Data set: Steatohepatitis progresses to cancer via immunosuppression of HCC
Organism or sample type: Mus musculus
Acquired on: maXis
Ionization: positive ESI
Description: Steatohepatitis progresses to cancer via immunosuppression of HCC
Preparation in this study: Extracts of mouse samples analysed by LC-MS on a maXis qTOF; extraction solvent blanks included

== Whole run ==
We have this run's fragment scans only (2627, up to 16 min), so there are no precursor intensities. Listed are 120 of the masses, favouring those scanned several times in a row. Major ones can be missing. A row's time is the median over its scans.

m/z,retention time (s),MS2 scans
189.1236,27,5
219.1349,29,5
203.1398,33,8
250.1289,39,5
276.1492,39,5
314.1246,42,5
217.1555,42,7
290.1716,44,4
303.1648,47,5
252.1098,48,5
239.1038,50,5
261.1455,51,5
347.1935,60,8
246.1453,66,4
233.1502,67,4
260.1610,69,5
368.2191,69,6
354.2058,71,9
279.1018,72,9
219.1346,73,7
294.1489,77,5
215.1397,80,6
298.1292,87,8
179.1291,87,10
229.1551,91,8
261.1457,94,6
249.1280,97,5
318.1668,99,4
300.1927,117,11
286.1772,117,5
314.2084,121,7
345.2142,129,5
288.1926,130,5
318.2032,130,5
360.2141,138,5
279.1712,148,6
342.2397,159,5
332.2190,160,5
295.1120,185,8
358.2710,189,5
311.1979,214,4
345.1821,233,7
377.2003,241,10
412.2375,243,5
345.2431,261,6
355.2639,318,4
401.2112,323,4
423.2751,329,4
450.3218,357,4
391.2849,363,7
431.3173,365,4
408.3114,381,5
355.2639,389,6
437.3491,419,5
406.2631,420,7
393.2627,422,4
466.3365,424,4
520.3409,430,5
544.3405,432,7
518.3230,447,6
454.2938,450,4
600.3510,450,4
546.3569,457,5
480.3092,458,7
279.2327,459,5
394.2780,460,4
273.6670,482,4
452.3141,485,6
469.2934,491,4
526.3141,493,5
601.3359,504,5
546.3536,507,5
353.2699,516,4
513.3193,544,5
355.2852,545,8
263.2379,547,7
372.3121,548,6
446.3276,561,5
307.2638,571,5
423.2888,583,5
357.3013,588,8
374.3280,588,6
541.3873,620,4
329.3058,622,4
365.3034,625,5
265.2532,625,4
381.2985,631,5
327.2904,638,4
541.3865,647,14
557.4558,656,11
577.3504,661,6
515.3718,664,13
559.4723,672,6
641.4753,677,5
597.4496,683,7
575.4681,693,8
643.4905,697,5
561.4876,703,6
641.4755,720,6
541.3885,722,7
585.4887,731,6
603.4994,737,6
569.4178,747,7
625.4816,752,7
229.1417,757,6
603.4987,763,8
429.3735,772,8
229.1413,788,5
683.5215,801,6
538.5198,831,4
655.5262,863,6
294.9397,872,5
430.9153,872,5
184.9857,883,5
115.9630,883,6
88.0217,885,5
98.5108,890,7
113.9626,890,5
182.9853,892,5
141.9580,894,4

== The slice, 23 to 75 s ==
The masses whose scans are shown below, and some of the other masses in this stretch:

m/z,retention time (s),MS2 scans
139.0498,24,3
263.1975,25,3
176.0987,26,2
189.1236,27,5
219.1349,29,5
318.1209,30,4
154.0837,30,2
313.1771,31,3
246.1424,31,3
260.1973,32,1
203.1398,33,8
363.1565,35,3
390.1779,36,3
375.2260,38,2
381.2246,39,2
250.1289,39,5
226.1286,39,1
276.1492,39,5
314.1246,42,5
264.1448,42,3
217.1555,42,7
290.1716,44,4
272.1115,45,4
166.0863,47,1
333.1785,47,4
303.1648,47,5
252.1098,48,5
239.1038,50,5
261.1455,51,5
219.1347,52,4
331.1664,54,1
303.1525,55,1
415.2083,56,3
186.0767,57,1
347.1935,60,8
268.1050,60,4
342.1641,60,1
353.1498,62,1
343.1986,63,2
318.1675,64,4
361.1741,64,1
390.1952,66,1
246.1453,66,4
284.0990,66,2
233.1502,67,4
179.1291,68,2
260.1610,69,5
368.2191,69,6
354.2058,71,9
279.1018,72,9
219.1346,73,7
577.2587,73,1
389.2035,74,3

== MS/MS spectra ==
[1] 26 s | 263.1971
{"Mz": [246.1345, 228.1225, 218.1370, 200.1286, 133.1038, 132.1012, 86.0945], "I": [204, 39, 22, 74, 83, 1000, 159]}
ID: The ion is C12H27N2O4+. (p = 1.00).
Peak assignments:
m/z 200.1286 C10H18NO3+
m/z 132.1012 C6H14NO2+ (C6H13NO2 lost)

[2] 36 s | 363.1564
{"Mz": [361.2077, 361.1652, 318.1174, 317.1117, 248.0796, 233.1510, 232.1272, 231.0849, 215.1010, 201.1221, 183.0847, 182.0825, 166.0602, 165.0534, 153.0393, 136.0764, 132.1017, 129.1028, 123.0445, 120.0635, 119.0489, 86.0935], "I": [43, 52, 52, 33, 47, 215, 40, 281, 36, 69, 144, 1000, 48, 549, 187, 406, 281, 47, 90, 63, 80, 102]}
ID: The ion is C18H23N2O6+. (p = 1.00).
Peak assignments:
m/z 231.0849 C10H15O6+ (C8H8N2 lost)
m/z 201.1221 C9H17N2O3+ (C9H6O3 lost)
m/z 182.0825 C12H10N2+•
m/z 165.0534 C9H9O3+ (C9H14N2O3 lost)
m/z 153.0393 C4H9O6+
m/z 132.1017 C6H14NO2+
m/z 123.0445 C7H7O2+
m/z 119.0489 C8H7O+

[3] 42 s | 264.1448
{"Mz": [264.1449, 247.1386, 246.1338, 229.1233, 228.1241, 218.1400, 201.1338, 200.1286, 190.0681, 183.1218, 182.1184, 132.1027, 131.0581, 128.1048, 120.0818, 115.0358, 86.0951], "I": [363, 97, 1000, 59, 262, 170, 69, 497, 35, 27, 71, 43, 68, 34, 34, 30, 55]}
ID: The ion is C11H22NO6+. This scan alone may not settle the call. (p = 0.92).
Peak assignments:
m/z 264.1449 precursor
m/z 246.1338 C11H20NO5+ (H2O lost)
m/z 200.1286 C10H18NO3+ (CH2O2 + H2O lost)
m/z 86.0951 C5H12N+ (C6H10O6 lost)

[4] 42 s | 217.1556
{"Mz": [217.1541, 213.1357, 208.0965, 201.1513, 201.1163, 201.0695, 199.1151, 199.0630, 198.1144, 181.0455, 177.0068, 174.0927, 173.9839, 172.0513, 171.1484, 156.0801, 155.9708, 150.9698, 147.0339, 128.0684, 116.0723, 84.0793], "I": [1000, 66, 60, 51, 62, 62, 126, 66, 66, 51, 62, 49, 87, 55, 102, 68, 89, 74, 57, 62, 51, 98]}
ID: Tentative composition C10H21N2O3+. This scan alone may not settle the call.

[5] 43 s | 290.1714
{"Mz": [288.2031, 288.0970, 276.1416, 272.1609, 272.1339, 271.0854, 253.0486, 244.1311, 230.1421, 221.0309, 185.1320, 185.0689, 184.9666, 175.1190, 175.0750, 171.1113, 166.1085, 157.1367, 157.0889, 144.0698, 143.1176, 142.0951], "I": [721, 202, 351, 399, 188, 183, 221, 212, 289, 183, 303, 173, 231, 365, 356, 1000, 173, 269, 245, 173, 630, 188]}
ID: Tentative composition C12H24N3O5+.

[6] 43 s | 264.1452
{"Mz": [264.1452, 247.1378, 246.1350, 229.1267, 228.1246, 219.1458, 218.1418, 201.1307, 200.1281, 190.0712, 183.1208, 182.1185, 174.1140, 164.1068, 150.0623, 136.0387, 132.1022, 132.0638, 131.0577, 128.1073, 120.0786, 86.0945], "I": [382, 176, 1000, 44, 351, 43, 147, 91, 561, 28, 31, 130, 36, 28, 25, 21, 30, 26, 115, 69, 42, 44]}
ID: The ion is C11H22NO6+. This scan alone may not settle the call.

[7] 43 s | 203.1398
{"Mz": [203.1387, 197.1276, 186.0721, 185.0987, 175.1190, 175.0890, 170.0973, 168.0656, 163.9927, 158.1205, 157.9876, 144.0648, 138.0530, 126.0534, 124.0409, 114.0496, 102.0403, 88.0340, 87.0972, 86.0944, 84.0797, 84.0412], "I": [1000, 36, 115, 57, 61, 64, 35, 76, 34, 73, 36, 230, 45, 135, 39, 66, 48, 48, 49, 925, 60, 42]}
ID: The ion is C9H19N2O3+.

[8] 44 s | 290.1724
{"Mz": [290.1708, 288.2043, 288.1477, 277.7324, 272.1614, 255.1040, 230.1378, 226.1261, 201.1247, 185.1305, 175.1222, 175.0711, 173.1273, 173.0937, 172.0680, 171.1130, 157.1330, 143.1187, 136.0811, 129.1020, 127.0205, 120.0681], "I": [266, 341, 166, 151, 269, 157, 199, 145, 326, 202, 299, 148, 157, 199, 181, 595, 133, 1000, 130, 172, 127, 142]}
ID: Tentative composition C12H24N3O5+. This scan alone may not settle the call.

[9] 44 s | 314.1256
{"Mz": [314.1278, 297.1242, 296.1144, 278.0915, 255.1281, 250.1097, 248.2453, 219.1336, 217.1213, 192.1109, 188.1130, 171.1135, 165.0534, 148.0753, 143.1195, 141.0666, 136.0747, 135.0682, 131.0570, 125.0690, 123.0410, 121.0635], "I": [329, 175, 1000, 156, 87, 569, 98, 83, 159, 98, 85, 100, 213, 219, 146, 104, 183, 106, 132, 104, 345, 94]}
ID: Tentative composition C14H20NO7+. This scan alone may not settle the call.

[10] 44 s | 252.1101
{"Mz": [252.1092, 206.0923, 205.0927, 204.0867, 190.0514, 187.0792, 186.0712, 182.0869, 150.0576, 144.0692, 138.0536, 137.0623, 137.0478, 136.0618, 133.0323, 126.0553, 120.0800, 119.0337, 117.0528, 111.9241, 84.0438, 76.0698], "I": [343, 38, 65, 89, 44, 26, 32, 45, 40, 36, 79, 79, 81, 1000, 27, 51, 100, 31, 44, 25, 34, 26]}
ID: Likely formula C10H13N5O3 ([M+H]+, ion C10H14N5O3+). (p = 0.92).
Possible structures for C10H13N5O3 [M+H]+ (probability):
cordycepin, Nc1ncnc2c1ncn2C1OC(CO)CC1O 22%
Deoxyadenosine, Nc1ncnc2c1ncn2C1CC(O)C(CO)O1 7%
5'-deoxyadenosine, CC1OC(n2cnc3c(N)ncnc32)C(O)C1O 4%
[2-[(6-aminopurin-9-yl)methyl]-1,3-dioxolan-4-yl]methanol, Nc1ncnc2c1ncn2CC1OCC(CO)O1 3%
none of these 64%
Peak assignments:
m/z 252.1092 precursor
m/z 204.0867 C9H10N5O+ (CH4O2 lost)
m/z 138.0536 C7H8NO2+ (C3H6N4O lost)
m/z 136.0618 C5H6N5+ (C5H8O3 lost)
m/z 126.0553 C6H8NO2+ (C4H6N4O lost)
m/z 120.0800 C8H10N+ (C2H4N4O3 lost)

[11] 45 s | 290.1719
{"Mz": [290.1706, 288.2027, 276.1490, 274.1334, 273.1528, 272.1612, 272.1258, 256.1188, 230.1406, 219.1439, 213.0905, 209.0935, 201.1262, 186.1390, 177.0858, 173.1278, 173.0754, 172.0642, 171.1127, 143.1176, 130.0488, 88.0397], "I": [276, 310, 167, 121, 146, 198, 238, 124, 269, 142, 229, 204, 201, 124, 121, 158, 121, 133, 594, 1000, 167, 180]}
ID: Tentative composition C12H24N3O5+.

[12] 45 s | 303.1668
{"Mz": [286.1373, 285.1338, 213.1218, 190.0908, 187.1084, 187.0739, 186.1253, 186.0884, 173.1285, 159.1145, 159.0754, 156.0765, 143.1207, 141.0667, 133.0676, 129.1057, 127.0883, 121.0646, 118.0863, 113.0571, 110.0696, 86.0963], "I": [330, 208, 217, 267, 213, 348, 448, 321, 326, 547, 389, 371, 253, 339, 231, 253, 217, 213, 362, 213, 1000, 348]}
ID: Tentative composition C12H23N4O5+. The call may need more than this one scan.

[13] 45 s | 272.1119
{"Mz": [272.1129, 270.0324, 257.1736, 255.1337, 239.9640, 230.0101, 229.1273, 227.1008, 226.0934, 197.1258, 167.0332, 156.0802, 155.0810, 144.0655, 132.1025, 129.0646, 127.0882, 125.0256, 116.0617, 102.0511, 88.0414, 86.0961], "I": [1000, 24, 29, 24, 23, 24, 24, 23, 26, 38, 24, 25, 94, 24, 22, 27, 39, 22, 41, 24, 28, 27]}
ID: Fragments with one fitting formula: 144.0655 C6H10NO3+, 129.0646 C5H9N2O2+, 86.0961 C5H12N+. Commonly read as 86.0961 (leucine or isoleucine immonium), though other structures fit. Formula: undetermined. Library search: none.

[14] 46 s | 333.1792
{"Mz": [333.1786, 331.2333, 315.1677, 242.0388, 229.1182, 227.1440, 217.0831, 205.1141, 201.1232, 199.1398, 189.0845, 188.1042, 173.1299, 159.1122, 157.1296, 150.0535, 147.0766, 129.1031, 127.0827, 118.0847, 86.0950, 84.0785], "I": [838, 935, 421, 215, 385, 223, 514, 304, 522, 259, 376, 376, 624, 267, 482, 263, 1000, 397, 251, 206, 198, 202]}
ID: Tentative composition C16H26N2NaO4+. (p = 0.60).
Peak assignments:
m/z 333.1786 precursor
m/z 315.1677 C16H24N2NaO3+ (H2O lost)
m/z 217.0831 C11H14NaO3+ (C5H12N2O lost)
m/z 199.1398 C8H20N2NaO2+ (C8H6O2 lost)
m/z 189.0845 C5H14N2NaO4+ (C11H12 lost)
m/z 188.1042 C10H15NNaO+ (C6H11NO3 lost)
m/z 159.1122 C7H15N2O2+ (C9H11NaO2 lost)
m/z 150.0535 C8H8NO2+ (C8H18NNaO2 lost)
m/z 127.0827 C4H12N2NaO+

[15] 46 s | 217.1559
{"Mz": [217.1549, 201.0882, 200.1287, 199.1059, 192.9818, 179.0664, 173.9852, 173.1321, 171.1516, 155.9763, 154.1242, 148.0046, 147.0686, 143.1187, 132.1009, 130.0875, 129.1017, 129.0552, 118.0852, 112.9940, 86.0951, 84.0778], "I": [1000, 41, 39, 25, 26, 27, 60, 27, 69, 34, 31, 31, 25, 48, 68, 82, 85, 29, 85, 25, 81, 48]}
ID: Tentative composition C10H21N2O3+.

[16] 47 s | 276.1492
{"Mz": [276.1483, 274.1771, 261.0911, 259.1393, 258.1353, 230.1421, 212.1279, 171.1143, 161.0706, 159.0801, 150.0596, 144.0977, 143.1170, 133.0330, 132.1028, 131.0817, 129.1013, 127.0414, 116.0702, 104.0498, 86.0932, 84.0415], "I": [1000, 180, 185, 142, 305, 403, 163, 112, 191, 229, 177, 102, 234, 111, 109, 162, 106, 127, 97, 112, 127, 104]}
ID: Losses from the precursor: CH2O2 to 230.1421. Fragments with one fitting formula: 104.0498 C7H6N+. Formula: undetermined. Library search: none.

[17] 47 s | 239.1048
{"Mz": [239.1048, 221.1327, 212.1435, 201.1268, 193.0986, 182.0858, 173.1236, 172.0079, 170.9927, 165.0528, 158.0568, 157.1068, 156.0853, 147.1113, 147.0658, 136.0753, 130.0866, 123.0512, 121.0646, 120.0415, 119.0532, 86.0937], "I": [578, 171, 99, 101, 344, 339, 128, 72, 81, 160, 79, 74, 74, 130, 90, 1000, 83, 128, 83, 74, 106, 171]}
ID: Losses from the precursor: CH2O2 to 193.0986. Fragments with one fitting formula: 147.1113 C6H15N2O2+, 130.0866 C6H12NO2+, 121.0646 C8H9O+. Formula: undetermined. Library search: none.

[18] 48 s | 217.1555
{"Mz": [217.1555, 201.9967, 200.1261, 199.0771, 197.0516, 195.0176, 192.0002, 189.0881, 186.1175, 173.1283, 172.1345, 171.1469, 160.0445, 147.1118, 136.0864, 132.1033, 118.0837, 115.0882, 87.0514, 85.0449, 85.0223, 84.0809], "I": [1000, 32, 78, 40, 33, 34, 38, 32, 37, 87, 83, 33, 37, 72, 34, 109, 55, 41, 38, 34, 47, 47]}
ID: Fragments with one fitting formula: 147.1118 C6H15N2O2+, 84.0809 C5H10N+. Commonly read as 84.0809 (lysine or pipecolate immonium), though other structures fit. Formula: undetermined. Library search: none.

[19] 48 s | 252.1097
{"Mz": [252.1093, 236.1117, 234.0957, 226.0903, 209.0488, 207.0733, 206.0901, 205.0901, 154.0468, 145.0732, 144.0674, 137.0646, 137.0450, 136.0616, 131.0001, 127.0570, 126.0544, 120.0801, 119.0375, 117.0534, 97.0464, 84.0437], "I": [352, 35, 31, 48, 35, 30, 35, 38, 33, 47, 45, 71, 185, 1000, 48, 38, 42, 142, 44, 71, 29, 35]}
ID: [M+H]+ of C10H13N5O3; best candidate, uncertain: Deoxyadenosine, Nc1ncnc2c1ncn2C1CC(O)C(CO)O1. (p = 0.55).
Possible structures for C10H13N5O3 [M+H]+ (probability):
Deoxyadenosine, Nc1ncnc2c1ncn2C1CC(O)C(CO)O1 55%
5'-deoxyadenosine, CC1OC(n2cnc3c(N)ncnc32)C(O)C1O 4%
cordycepin, Nc1ncnc2c1ncn2C1OC(CO)CC1O 4%
none of these 37%
Peak assignments:
m/z 252.1093 precursor
m/z 137.0450 C5H5N4O+ (C5H9NO2 lost)
m/z 136.0616 C5H6N5+ (C5H8O3 lost)
m/z 126.0544 C6H8NO2+ (C4H6N4O lost)
m/z 120.0801 C8H10N+ (C2H4N4O3 lost)
m/z 117.0534 C5H9O3+ (C5H5N5 lost)

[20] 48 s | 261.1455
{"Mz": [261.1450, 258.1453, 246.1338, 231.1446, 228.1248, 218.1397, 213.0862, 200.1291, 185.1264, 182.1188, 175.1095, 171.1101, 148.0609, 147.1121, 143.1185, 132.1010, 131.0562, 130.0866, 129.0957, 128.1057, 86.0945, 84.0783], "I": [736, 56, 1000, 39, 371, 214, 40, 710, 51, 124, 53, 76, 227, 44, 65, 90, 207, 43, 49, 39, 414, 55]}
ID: The ion is C11H21N2O5+. This scan alone may not settle the call.

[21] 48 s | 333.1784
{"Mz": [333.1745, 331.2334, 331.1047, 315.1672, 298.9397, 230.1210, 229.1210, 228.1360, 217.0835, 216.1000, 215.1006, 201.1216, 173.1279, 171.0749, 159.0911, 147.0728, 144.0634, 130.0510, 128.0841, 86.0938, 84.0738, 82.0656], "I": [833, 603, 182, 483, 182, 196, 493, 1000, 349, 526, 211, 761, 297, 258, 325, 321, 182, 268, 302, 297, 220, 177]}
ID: Tentative composition C13H25N4O6+. The call may need more than this one scan. (p = 0.70).
Peak assignments:
m/z 333.1745 precursor
m/z 217.0835 C11H11N3O2+•
m/z 216.1000 C11H12N4O+•
m/z 215.1006 C9H15N2O4+ (C4H10N2O2 lost)
m/z 201.1216 C9H17N2O3+ (C4H8N2O3 lost)
m/z 173.1279 C8H17N2O2+ (C5H8N2O4 lost)
m/z 171.0749 C7H11N2O3+ (C6H14N2O3 lost)
m/z 159.0911 C10H11N2+
m/z 82.0656 C5H8N+

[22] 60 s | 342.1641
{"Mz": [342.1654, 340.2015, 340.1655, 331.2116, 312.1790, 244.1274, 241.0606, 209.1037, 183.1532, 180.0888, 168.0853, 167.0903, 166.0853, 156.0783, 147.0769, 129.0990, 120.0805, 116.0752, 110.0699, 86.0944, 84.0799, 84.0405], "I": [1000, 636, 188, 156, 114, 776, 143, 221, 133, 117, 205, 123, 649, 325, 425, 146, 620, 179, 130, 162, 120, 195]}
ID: Fragments with one fitting formula: 120.0805 C8H10N+, 84.0799 C5H10N+. Commonly read as 120.0805 (phenylalanine immonium), 84.0799 (lysine or pipecolate immonium), though other structures fit. Formula: undetermined. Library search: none.

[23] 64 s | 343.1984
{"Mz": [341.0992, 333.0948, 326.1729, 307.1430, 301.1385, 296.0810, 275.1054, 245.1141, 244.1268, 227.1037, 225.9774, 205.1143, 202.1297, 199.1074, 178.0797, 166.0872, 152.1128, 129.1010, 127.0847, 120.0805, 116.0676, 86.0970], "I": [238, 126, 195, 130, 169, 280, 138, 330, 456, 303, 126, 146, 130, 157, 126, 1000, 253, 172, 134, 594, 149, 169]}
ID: Fragments with one fitting formula: 120.0805 C8H10N+, 86.0970 C5H12N+. Commonly read as 120.0805 (phenylalanine immonium), 86.0970 (leucine or isoleucine immonium), though other structures fit. Formula: undetermined. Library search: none.

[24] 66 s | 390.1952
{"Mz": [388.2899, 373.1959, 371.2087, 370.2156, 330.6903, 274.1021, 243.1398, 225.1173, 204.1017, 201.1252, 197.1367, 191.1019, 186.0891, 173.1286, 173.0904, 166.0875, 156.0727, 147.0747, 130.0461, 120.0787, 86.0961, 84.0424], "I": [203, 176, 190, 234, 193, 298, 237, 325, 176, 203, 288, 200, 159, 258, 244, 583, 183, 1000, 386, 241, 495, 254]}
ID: Fragments with one fitting formula: 86.0961 C5H12N+. Commonly read as 86.0961 (leucine or isoleucine immonium), though other structures fit. Formula: undetermined. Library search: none.

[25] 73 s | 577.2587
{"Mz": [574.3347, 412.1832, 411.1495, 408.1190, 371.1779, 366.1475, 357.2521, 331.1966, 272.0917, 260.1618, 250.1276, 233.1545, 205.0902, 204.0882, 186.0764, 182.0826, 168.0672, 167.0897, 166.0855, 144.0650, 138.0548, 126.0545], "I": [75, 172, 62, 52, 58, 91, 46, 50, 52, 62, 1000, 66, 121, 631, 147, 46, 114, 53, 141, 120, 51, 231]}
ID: Fragments with one fitting formula: 144.0650 C6H10NO3+, 138.0548 C7H8NO2+. Formula: undetermined. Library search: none.

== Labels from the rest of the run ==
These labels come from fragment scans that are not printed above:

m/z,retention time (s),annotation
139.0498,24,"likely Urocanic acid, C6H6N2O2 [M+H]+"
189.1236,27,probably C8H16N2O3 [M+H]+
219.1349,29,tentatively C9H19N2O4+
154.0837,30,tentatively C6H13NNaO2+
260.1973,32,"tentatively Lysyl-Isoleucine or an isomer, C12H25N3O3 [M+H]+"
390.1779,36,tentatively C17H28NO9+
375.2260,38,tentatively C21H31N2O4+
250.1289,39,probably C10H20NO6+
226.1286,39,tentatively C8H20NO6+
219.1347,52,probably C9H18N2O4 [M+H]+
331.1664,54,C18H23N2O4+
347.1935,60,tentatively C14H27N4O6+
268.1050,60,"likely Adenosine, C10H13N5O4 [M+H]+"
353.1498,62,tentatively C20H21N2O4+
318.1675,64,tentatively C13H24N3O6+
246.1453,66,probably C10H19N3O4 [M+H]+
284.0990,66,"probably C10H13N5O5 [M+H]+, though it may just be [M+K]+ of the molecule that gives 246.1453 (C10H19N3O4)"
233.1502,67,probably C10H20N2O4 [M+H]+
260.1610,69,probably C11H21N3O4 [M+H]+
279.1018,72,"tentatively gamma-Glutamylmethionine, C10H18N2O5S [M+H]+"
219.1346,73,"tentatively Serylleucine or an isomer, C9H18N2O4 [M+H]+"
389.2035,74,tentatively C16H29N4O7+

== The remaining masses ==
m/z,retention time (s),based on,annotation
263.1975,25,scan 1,C12H27N2O4+
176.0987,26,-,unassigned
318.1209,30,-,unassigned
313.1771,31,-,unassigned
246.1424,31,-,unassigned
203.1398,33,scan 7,probably C9H19N2O3+
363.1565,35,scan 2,C18H23N2O6+
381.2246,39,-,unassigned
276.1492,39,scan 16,unassigned
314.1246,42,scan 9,tentatively C14H20NO7+
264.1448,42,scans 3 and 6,probably C11H22NO6+
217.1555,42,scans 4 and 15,tentatively C10H21N2O3+
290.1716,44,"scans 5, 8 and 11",tentatively C12H24N3O5+
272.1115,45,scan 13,unassigned
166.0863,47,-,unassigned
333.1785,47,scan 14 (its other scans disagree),tentatively C16H26N2NaO4+
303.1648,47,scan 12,tentatively C12H23N4O5+
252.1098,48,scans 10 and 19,"tentatively Deoxyadenosine, C10H13N5O3 [M+H]+"
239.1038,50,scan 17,unassigned
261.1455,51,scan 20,probably C11H21N2O5+
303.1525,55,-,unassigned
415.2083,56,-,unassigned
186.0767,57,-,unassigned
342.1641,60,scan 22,unassigned
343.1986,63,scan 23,unassigned
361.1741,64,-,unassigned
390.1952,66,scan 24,unassigned
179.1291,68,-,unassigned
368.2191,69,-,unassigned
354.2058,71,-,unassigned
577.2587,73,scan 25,unassigned